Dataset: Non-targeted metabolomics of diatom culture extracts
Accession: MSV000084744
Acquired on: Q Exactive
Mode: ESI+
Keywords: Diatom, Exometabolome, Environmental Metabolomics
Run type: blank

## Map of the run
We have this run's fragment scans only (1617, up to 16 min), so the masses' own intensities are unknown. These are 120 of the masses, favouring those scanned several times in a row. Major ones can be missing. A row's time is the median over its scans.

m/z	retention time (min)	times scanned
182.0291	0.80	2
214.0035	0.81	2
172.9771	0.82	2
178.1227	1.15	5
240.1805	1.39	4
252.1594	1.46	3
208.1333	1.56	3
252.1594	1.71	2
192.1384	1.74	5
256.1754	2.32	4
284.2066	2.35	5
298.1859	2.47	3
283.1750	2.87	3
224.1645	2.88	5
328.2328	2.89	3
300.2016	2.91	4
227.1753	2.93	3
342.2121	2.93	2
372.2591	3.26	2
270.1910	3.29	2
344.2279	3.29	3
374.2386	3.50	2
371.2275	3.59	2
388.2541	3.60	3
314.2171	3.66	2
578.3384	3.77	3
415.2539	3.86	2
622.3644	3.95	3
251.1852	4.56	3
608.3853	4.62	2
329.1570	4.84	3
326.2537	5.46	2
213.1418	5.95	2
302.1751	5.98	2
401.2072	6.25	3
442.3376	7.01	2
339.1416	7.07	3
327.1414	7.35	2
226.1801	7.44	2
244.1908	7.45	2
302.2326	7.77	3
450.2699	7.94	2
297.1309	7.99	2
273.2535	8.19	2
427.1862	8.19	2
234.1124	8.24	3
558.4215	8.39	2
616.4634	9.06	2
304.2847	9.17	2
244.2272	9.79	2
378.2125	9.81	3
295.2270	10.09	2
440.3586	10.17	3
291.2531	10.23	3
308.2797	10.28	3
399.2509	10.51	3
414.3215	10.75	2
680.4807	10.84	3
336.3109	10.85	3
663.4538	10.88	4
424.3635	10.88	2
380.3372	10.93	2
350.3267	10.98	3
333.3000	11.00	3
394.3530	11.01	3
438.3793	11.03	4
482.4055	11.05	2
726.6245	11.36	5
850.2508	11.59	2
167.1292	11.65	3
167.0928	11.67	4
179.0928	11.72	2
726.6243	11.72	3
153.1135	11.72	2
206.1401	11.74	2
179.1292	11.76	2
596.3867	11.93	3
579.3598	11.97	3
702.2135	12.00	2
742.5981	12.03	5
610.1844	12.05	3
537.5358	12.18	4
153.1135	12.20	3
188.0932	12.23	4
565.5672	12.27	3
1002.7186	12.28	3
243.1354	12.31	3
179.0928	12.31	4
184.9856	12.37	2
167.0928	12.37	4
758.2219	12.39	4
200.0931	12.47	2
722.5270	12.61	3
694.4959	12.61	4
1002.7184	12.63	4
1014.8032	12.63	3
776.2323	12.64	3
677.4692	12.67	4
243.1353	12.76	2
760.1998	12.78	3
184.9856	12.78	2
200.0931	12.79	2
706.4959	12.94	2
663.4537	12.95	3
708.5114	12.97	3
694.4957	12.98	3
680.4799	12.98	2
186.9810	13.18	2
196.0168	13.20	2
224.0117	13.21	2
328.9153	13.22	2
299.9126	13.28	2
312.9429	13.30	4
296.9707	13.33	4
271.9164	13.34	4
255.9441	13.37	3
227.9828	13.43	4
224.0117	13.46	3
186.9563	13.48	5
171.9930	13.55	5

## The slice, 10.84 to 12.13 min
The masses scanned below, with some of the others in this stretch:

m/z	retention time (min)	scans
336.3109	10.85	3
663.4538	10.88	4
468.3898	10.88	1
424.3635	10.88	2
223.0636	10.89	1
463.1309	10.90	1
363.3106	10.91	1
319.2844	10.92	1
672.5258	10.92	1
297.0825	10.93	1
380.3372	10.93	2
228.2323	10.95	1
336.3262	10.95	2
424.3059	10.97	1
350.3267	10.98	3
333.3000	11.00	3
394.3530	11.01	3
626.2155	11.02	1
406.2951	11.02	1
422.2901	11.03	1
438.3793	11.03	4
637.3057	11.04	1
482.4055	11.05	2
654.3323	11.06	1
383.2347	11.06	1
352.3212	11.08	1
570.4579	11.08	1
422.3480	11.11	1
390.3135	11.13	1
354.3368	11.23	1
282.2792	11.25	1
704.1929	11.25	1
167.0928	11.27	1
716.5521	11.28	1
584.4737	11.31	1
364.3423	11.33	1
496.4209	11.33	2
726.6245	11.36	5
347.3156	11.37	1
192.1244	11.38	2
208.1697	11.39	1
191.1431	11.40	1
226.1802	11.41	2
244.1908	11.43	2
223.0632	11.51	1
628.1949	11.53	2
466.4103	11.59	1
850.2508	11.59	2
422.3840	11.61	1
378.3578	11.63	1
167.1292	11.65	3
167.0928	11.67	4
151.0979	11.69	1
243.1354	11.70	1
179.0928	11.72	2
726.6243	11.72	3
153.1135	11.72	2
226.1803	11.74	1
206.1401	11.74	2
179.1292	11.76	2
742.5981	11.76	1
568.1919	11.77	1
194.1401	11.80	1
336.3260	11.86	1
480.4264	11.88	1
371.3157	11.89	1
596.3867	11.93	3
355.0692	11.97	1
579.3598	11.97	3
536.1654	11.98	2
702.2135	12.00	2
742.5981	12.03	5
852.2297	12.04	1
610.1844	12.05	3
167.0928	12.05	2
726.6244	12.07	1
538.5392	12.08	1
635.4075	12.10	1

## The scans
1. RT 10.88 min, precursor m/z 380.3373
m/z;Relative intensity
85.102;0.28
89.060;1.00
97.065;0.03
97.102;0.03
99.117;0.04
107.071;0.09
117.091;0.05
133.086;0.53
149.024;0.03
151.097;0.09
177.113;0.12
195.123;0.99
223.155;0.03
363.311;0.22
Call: [M+NH4]+ of C20H42O5; probably 3,6,9,12-Tetraoxatetracosan-1-ol, CCCCCCCCCCCCOCCOCCOCCOCCO or a near isomer. Estimated probability 0.82. Likely class: Organooxygen compounds.
Annotated peaks:
  85.102: C6H13+
  99.117: C7H15+
  107.071: C4H11O3+
  117.091: C6H13O2+
  151.097: C6H15O4+
  195.123: C8H19O5+
  363.311: C20H43O5+ loss of NH3

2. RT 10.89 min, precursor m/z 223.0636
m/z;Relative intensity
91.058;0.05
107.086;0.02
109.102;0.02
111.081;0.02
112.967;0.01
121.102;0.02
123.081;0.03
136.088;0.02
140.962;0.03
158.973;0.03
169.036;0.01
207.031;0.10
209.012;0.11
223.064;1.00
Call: Low-mass fragments fit 136.088 C7H10N3+, 111.081 C7H11O+, 107.086 C8H11+. No formula scored well. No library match.

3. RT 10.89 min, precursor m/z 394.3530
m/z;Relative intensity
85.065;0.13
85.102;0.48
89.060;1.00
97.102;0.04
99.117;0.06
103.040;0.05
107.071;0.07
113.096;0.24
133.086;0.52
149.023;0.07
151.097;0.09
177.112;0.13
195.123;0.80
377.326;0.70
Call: C21H48NO5+; most likely C21H44O5 as [M+NH4]+. No structure assigned. Estimated probability 0.98.
Ranked candidates for C21H44O5 [M+NH4]+:
  2-[2-[2-(2-tridecoxyethoxy)ethoxy]ethoxy]ethanol, CCCCCCCCCCCCCOCCOCCOCCOCCO 0.39
  2-[2-[2-[2-(11-methyldodecoxy)ethoxy]ethoxy]ethoxy]ethanol, CC(C)CCCCCCCCCCOCCOCCOCCOCCO 0.11
  CCCCCCCCCC(C)CCOCCOCCOCCOCCO (in silico) 0.03
  none of these 0.47
Annotated peaks:
  85.065: C5H9O+
  85.102: C6H13+
  97.102: C7H13+
  99.117: C7H15+
  103.040: C4H7O3+
  107.071: C4H11O3+
  113.096: C7H13O+
  151.097: C6H15O4+
  195.123: C8H19O5+
  377.326: C21H45O5+ loss of NH3

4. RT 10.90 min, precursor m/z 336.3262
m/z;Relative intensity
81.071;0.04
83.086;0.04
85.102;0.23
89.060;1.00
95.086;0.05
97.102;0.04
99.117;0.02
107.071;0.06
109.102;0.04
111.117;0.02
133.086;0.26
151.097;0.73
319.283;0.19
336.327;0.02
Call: Tentative composition C22H42NO+. This scan alone may not settle the call. Some main peaks are unassigned, so the spectrum may be mixed.

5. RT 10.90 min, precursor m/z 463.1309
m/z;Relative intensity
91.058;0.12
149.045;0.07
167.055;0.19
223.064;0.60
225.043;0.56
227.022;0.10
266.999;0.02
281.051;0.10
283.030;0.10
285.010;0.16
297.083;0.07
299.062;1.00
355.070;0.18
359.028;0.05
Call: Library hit: CC1CN(c2ccc(OC(F)(F)F)cc2)CC(C)N1S(=O)(=O)c1cccc2c1CC(C(=O)O)C2; C23H25F3N2O5S; [M+H-2H2O]+.
Annotated peaks:
  91.058: C4H11S+
  281.051: C16H11NO2S+•
  297.083: C20H10FN2+
  299.062: C16H13NO3S+•
  355.070: C19H10F3N2O2+

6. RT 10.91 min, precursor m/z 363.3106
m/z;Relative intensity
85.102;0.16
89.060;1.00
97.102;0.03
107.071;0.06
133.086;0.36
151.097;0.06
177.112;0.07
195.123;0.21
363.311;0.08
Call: Elutes with scan 1, and the two masses fit one molecule, C20H42O5, as [M+NH4]+ there and [M+H]+ here. So this ion is probably C20H43O5+.
Annotated peaks:
  85.102: C6H13+
  107.071: C4H11O3+
  151.097: C6H15O4+
  195.123: C8H19O5+
  363.311: precursor

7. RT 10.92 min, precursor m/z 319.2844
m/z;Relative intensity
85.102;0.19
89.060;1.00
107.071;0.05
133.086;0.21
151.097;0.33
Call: Level 2: Triethylene Glycol Monododecyl Ether | C18H38O4 | [M+H]+ | CCCCCCCCCCCCOCCOCCOCCO Chain isomers are possible.
Annotated peaks:
  85.102: C6H13+
  107.071: C4H11O3+
  151.097: C6H15O4+

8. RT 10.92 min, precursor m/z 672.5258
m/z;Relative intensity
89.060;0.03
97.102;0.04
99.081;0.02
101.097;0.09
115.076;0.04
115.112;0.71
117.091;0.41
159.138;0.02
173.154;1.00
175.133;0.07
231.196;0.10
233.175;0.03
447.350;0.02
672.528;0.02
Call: C34H74NO11+; most likely C34H70O11 as [M+NH4]+. No structure assigned. Estimated probability 0.95. Likely class: Organooxygen compounds.
Ranked candidates for C34H70O11 [M+NH4]+:
  CCCCOC(C)COC(C)COC(C)COC(C)COC(C)COC(C)COC(C)COC(C)COC(C)COC(C)CO 0.15
  CCCCOCC(C)OCC(C)OCC(C)OCC(C)OCC(C)OCC(C)OCC(C)OCC(C)OCC(C)OCC(C)O (in silico) 0.12
  none of these 0.73
Annotated peaks:
  101.097: C6H13O+
  115.112: C7H15O+
  117.091: C6H13O2+
  173.154: C10H21O2+
  175.133: C9H19O3+
  231.196: C13H27O3+
  672.528: precursor

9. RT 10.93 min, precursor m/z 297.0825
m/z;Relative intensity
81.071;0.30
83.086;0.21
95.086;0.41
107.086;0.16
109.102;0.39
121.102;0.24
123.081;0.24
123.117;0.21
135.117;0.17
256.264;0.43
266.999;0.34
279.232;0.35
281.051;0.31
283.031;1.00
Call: Low-mass fragments fit 95.086 C7H11+, 83.086 C6H11+, 81.071 C6H9+. No formula scored well. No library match.

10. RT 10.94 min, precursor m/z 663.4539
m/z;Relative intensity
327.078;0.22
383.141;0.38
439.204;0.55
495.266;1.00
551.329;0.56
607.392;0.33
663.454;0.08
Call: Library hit: Tris(2,4-di-tert-butylphenyl)phosphate; C42H63O4P; [M+H]+; CC(C)(C)c1ccc(OP(=O)(Oc2ccc(C(C)(C)C)cc2C(C)(C)C)Oc2ccc(C(C)(C)C)cc2C(C)(C)C)c(C(C)(C)C)c1. Regioisomers cannot be ruled out by MS2. (Organic phosphoric acids and derivatives).
Annotated peaks:
  383.141: C22H24O4P+
  439.204: C26H32O4P+
  495.266: C30H40O4P+
  551.329: C34H48O4P+
  607.392: C38H56O4P+ loss of C4H8
  663.454: precursor

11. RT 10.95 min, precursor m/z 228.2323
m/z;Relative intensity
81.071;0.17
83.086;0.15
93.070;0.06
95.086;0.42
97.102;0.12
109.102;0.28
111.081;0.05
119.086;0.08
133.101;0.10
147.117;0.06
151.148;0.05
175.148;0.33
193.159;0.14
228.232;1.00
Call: Ion formula C14H30NO+; adduct and structure open. Estimated probability 0.97.
Annotated peaks:
  81.071: C6H9+
  83.086: C6H11+
  93.070: C7H9+
  95.086: C7H11+
  97.102: C7H13+
  109.102: C8H13+
  111.081: C7H11O+
  151.148: C11H19+
  228.232: precursor

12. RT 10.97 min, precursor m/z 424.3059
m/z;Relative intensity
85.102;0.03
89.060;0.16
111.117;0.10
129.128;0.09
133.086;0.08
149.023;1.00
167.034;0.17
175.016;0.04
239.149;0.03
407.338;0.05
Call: C24H42NO5+; most likely C24H38O5 as [M+NH4]+. No structure assigned. Estimated probability 0.97.
Annotated peaks:
  111.117: C8H15+
  129.128: C8H17O+
  149.023: C8H5O3+
  167.034: C8H7O4+

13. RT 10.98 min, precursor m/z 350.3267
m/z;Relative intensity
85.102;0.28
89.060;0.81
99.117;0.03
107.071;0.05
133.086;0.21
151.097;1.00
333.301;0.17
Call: [M+NH4]+ of C19H40O4; a weak lead is 2-[2-(2-tridecoxyethoxy)ethoxy]ethanol, CCCCCCCCCCCCCOCCOCCOCCO or something close to it. Estimated probability 0.57. Likely class: Organooxygen compounds.
Annotated peaks:
  85.102: C6H13+
  107.071: C4H11O3+
  151.097: C6H15O4+
  333.301: C19H41O4+ loss of NH3

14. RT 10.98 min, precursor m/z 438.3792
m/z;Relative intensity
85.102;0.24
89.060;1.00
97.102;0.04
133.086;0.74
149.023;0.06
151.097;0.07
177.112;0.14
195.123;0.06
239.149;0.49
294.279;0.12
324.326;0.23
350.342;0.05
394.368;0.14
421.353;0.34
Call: C23H52NO6+; most likely C23H48O6 as [M+NH4]+. No structure assigned. Estimated probability 0.96.
Annotated peaks:
  85.102: C6H13+
  97.102: C7H13+
  151.097: C6H15O4+
  195.123: C8H19O5+
  239.149: C10H23O6+
  421.353: C23H49O6+ loss of NH3

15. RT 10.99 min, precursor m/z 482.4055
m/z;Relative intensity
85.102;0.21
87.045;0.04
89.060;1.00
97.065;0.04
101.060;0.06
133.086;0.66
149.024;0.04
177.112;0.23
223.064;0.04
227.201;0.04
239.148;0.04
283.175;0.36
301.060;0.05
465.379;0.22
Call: C25H56NO7+; most likely C25H52O7 as [M+NH4]+. No structure assigned. Estimated probability 0.97. Likely class: Organooxygen compounds.
Annotated peaks:
  85.102: C6H13+
  87.045: C4H7O2+
  97.065: C6H9O+
  101.060: C5H9O2+
  227.201: C14H27O2+
  283.175: C12H27O7+
  465.379: C25H53O7+ loss of NH3

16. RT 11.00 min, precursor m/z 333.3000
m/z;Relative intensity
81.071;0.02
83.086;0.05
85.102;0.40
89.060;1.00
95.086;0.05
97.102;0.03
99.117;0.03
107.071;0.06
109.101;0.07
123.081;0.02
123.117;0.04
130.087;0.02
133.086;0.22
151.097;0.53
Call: Elutes with scan 13, and the two masses fit one molecule, C19H40O4, as [M+NH4]+ there and [M+H]+ here. That would make the ion C19H41O4+.
Annotated peaks:
  83.086: C6H11+
  85.102: C6H13+
  95.086: C7H11+
  107.071: C4H11O3+
  109.101: C8H13+
  123.117: C9H15+
  151.097: C6H15O4+

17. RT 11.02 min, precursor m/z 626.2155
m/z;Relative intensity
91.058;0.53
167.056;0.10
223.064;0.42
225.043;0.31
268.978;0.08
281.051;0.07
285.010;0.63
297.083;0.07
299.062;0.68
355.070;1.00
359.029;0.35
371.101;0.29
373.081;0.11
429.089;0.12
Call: Reads as siloxane background ion. Estimated probability 0.95.

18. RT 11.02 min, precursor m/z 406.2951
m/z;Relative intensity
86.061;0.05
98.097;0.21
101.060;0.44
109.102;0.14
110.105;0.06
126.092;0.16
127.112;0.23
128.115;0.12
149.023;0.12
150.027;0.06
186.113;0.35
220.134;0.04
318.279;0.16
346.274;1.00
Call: C24H40NO4+; most likely C24H39NO4 as [M+H]+. No structure assigned. Estimated probability 0.85. Likely class: Phenol ethers.
Annotated peaks:
  86.061: C4H8NO+
  98.097: C6H12N+
  101.060: C5H9O2+
  109.102: C8H13+
  126.092: C7H12NO+
  127.112: C8H15O+
  149.023: C8H5O3+
  186.113: C9H16NO3+
  346.274: C22H36NO2+ loss of C2H4O2

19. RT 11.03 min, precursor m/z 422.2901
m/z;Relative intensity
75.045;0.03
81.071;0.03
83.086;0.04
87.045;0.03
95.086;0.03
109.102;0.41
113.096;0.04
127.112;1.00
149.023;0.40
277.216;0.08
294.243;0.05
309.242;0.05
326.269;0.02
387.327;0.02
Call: Tentative composition C24H40NO5+. Estimated probability 0.86.
Annotated peaks:
  83.086: C6H11+
  109.102: C8H13+
  113.096: C7H13O+
  127.112: C8H15O+
  149.023: C8H5O3+
  277.216: C18H29O2+

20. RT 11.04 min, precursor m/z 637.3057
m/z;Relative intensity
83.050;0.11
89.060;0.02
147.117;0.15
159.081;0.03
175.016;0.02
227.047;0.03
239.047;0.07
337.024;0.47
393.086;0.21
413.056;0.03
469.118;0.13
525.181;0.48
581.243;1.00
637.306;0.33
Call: Tentatively CC(C)(C)c1ccc(OP2(=O)OCC3(CO2)COP(=O)(Oc2ccc(C(C)(C)C)cc2C(C)(C)C)OC3)c(C(C)(C)C)c1 (C33H50O8P2, [M+H]+). Estimated probability 0.65. Likely class: Organic phosphoric acids and derivatives.
Ranked candidates for C33H50O8P2 [M+H]+:
  CC(C)(C)c1ccc(OP2(=O)OCC3(CO2)COP(=O)(Oc2ccc(C(C)(C)C)cc2C(C)(C)C)OC3)c(C(C)(C)C)c1 0.65
  none of these 0.35
Annotated peaks:
  83.050: C5H7O+
  147.117: C11H15+
  239.047: C11H12O4P+
  337.024: C11H15O8P2+
  469.118: C21H27O8P2+
  525.181: C25H35O8P2+
  581.243: C29H43O8P2+ loss of C4H8
  637.306: precursor

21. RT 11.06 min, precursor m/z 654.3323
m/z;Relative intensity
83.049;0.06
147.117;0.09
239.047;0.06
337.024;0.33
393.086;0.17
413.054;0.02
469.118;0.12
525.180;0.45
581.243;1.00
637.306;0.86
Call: Elutes with scan 20, and the two masses fit one molecule, C33H50O8P2, as [M+H]+ there and [M+NH4]+ here. Tentatively CC(C)(C)c1ccc(OP2(=O)OCC3(CO2)COP(=O)(Oc2ccc(C(C)(C)C)cc2C(C)(C)C)OC3)c(C(C)(C)C)c1 (C33H50O8P2, [M+NH4]+). Estimated probability 0.66. Likely class: Organic phosphoric acids and derivatives.
Ranked candidates for C33H50O8P2 [M+NH4]+:
  CC(C)(C)c1ccc(OP2(=O)OCC3(CO2)COP(=O)(Oc2ccc(C(C)(C)C)cc2C(C)(C)C)OC3)c(C(C)(C)C)c1 0.66
  none of these 0.34
Annotated peaks:
  83.049: C5H7O+
  147.117: C11H15+
  239.047: C11H12O4P+
  525.180: C25H35O8P2+
  581.243: C29H43O8P2+ loss of C4H11N
  637.306: C33H51O8P2+ loss of NH3

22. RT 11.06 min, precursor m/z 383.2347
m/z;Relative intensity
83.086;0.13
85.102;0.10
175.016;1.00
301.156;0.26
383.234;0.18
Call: Low-mass fragments fit 85.102 C6H13+, 83.086 C6H11+. No formula scored well. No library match.

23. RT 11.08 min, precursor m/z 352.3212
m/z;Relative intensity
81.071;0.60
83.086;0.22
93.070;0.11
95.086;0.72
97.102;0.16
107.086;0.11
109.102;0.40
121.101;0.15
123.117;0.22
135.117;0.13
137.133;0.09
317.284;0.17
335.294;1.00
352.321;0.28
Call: Ion formula C22H42NO2+; adduct and structure open. Estimated probability 1.00.
Annotated peaks:
  81.071: C6H9+
  83.086: C6H11+
  93.070: C7H9+
  95.086: C7H11+
  97.102: C7H13+
  107.086: C8H11+
  109.102: C8H13+
  121.101: C9H13+
  123.117: C9H15+
  135.117: C10H15+
  137.133: C10H17+
  352.321: precursor

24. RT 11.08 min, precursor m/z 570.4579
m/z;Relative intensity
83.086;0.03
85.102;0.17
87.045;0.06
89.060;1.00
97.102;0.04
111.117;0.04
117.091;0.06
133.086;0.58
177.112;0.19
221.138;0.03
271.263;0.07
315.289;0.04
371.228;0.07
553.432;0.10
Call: C29H64NO9+; most likely C29H60O9 as [M+NH4]+. No structure assigned. Estimated probability 0.97. Likely class: Organooxygen compounds.
Ranked candidates for C29H60O9 [M+NH4]+:
  CCCCCCCCCCCCCOCCOCCOCCOCCOCCOCCOCCOCCO 0.24
  CCCCCCCCCCCCOCCOCCOCCOCCOCCOCCOCCOCCOC 0.04
  CC(C)CCCCCCCCCCOCCOCCOCCOCCOCCOCCOCCOCCO 0.03
  none of these 0.69
Annotated peaks:
  85.102: C6H13+
  87.045: C4H7O2+
  89.060: C4H9O2+
  97.102: C7H13+
  117.091: C6H13O2+
  133.086: C6H13O3+
  177.112: C8H17O4+
  271.263: C17H35O2+
  553.432: C29H61O9+ loss of NH3

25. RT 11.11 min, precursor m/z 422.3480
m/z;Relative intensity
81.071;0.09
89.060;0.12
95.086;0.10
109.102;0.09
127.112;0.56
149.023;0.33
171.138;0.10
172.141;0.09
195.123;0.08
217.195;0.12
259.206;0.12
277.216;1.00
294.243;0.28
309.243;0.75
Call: Ion formula C22H48NO6+; adduct and structure open. This scan alone may not settle the call.

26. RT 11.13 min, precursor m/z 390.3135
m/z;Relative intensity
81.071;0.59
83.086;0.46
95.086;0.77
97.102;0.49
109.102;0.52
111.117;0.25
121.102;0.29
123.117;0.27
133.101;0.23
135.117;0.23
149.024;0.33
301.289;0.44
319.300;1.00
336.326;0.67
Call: Low-mass fragments fit 149.024 C8H5O3+, 135.117 C10H15+, 133.101 C10H13+, 123.117 C9H15+, 121.102 C9H13+, 111.117 C8H15+, 109.102 C8H13+, 97.102 C7H13+, 95.086 C7H11+, 83.086 C6H11+, 81.071 C6H9+. Often a marker: 149.024 (phthalate); isomers are possible. No formula scored well. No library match.

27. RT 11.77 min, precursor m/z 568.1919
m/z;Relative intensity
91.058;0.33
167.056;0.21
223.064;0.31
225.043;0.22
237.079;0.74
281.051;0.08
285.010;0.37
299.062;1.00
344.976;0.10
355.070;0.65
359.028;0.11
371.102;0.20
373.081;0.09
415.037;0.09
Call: Reads as siloxane background ion. Estimated probability 0.95.

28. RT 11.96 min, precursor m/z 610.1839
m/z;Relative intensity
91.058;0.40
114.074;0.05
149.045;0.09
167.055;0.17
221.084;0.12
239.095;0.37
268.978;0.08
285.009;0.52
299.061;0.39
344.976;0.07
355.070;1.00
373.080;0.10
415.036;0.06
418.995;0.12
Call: Reads as siloxane background ion. Estimated probability 0.95.

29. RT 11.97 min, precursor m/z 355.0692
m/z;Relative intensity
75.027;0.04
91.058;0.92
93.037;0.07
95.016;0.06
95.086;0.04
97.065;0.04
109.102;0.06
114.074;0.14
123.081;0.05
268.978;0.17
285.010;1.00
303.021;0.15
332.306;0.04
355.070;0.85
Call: Low-mass fragments fit 123.081 C8H11O+, 109.102 C8H13+. No formula scored well. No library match.

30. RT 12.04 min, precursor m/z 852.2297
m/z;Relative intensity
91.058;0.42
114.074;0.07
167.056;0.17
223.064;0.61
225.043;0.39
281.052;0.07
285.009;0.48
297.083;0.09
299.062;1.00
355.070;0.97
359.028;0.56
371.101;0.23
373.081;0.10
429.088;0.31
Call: Reads as siloxane background ion. Estimated probability 0.95.

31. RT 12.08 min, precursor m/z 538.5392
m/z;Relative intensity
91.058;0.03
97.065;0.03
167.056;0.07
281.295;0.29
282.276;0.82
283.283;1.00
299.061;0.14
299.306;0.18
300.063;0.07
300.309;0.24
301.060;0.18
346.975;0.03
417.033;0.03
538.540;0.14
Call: Ion formula C34H69N2O2+; adduct and structure open. What was isolated is the M+1 isotope of that ion.

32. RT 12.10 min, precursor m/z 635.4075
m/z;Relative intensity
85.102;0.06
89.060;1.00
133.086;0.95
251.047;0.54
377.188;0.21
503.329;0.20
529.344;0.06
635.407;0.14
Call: Low-mass fragments fit 133.086 C6H13O3+, 89.060 C4H9O2+, 85.102 C6H13+. Often a marker: 133.086 (polyethylene glycol unit), 89.060 (polyethylene glycol unit); isomers are possible. No formula scored well. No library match.

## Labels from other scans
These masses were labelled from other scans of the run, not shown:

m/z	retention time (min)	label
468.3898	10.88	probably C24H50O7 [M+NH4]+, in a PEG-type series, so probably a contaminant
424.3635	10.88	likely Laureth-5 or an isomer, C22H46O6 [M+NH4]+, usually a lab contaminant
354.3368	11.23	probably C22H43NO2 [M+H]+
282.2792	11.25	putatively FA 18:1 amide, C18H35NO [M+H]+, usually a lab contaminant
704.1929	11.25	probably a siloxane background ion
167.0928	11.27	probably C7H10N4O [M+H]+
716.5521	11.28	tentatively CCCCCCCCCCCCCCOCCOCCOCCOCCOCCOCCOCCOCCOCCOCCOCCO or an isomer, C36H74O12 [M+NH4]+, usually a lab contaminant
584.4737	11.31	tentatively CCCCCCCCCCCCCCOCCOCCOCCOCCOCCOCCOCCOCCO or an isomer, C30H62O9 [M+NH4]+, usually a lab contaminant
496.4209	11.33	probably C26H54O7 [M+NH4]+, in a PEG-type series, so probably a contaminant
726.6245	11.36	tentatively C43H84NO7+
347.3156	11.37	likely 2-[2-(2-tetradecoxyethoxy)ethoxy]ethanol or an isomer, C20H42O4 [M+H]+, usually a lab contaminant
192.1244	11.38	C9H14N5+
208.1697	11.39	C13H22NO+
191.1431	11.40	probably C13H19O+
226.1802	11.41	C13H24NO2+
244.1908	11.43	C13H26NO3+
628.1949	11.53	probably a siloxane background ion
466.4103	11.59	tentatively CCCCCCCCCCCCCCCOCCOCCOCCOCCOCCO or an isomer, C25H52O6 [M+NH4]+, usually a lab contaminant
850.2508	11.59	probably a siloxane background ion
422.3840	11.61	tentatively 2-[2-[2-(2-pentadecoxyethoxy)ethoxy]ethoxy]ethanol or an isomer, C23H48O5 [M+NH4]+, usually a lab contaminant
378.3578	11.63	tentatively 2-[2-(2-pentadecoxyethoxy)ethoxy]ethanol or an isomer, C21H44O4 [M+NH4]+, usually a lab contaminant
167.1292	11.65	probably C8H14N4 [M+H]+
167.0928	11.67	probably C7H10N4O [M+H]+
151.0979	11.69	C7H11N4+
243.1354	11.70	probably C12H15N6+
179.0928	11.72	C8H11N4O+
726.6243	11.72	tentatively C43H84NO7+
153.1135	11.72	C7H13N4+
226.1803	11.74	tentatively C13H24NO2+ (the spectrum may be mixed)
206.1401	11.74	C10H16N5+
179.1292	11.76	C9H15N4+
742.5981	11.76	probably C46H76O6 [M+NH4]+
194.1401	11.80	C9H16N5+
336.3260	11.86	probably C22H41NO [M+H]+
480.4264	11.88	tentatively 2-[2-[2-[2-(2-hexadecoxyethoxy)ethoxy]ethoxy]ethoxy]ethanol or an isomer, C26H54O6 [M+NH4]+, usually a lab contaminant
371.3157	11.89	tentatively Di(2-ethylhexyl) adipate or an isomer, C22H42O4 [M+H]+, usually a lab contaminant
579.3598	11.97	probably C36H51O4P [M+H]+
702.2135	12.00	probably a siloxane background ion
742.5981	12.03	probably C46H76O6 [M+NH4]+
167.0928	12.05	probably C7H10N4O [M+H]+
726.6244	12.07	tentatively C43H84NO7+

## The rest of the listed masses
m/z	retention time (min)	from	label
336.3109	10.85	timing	probably [M+NH4]+ of the molecule that gives 319.2844 (putatively Triethylene Glycol Monododecyl Ether or an isomer), usually a lab contaminant
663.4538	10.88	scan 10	putatively Tris(2,4-di-tert-butylphenyl)phosphate, C42H63O4P [M+H]+, usually a lab contaminant
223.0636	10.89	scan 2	unknown
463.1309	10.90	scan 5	putatively CC1CN(c2ccc(OC(F)(F)F)cc2)CC(C)N1S(=O)(=O)c1cccc2c1CC(C(=O)O)C2, C23H25F3N2O5S [M+H-2H2O]+
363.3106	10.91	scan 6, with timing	probably [M+H]+ of the molecule that gives 380.3372 (likely 3,6,9,12-Tetraoxatetracosan-1-ol or an isomer), usually a lab contaminant
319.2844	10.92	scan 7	putatively Triethylene Glycol Monododecyl Ether or an isomer, C18H38O4 [M+H]+, usually a lab contaminant
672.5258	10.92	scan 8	probably C34H70O11 [M+NH4]+, in a PEG-type series, so probably a contaminant
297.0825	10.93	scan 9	unknown
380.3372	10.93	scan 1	likely 3,6,9,12-Tetraoxatetracosan-1-ol or an isomer, C20H42O5 [M+NH4]+, usually a lab contaminant
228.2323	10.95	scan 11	C14H30NO+
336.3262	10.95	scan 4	tentatively C22H42NO+ (the spectrum may be mixed)
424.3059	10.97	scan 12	probably C24H38O5 [M+NH4]+
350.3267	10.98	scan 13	tentatively 2-[2-(2-tridecoxyethoxy)ethoxy]ethanol or an isomer, C19H40O4 [M+NH4]+, usually a lab contaminant
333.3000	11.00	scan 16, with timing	probably [M+H]+ of the molecule that gives 350.3267 (tentatively 2-[2-(2-tridecoxyethoxy)ethoxy]ethanol or an isomer), usually a lab contaminant
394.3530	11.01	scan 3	probably C21H44O5 [M+NH4]+, in a PEG-type series, so probably a contaminant
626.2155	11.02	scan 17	probably a siloxane background ion
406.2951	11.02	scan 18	probably C24H39NO4 [M+H]+
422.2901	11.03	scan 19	tentatively C24H40NO5+
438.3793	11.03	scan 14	probably C23H48O6 [M+NH4]+, in a PEG-type series, so probably a contaminant
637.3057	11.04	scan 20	tentatively CC(C)(C)c1ccc(OP2(=O)OCC3(CO2)COP(=O)(Oc2ccc(C(C)(C)C)cc2C(C)(C)C)OC3)c(C(C)(C)C)c1, C33H50O8P2 [M+H]+, usually a lab contaminant
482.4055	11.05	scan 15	probably C25H52O7 [M+NH4]+, in a PEG-type series, so probably a contaminant
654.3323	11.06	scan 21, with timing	probably [M+NH4]+ of the molecule that gives 637.3057 (C33H50O8P2), usually a lab contaminant
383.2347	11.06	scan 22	unknown
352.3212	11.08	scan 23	C22H42NO2+
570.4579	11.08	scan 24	probably C29H60O9 [M+NH4]+, in a PEG-type series, so probably a contaminant
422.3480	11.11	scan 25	probably C22H48NO6+
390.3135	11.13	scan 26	unknown
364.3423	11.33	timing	probably [M+NH4]+ of the molecule that gives 347.3156 (likely 2-[2-(2-tetradecoxyethoxy)ethoxy]ethanol or an isomer), usually a lab contaminant
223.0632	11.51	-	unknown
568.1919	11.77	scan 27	probably a siloxane background ion
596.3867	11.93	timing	probably [M+NH4]+ of the molecule that gives 579.3598 (C36H51O4P)
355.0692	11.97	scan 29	unknown
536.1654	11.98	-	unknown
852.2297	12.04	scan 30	probably a siloxane background ion
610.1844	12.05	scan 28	probably a siloxane background ion
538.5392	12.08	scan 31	perhaps an isotope peak of C34H69N2O2+
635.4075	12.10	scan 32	unknown

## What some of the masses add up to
- At 10.92 min, 2 masses probably come from one molecule, putatively Triethylene Glycol Monododecyl Ether or an isomer (C18H38O4), usually a lab contaminant: 319.2844 [M+H]+ and 336.3109 [M+NH4]+.
- At 10.93 min, 2 masses probably come from one molecule, likely 3,6,9,12-Tetraoxatetracosan-1-ol or an isomer (C20H42O5), usually a lab contaminant: 380.3372 [M+NH4]+ and 363.3106 [M+H]+.
- At 10.98 min, 2 masses probably come from one molecule, tentatively 2-[2-(2-tridecoxyethoxy)ethoxy]ethanol or an isomer (C19H40O4), usually a lab contaminant: 350.3267 [M+NH4]+ and 333.3000 [M+H]+.
- At 11.04 min, 2 masses probably come from one molecule, tentatively CC(C)(C)c1ccc(OP2(=O)OCC3(CO2)COP(=O)(Oc2ccc(C(C)(C)C)cc2C(C)(C)C)OC3)c(C(C)(C)C)c1 (C33H50O8P2), usually a lab contaminant: 637.3057 [M+H]+ and 654.3323 [M+NH4]+.
- At 11.37 min, 2 masses probably come from one molecule, likely 2-[2-(2-tetradecoxyethoxy)ethoxy]ethanol or an isomer (C20H42O4), usually a lab contaminant: 347.3156 [M+H]+ and 364.3423 [M+NH4]+.
- At 11.97 min, 2 masses probably come from one molecule, C36H51O4P: 579.3598 [M+H]+ and 596.3867 [M+NH4]+.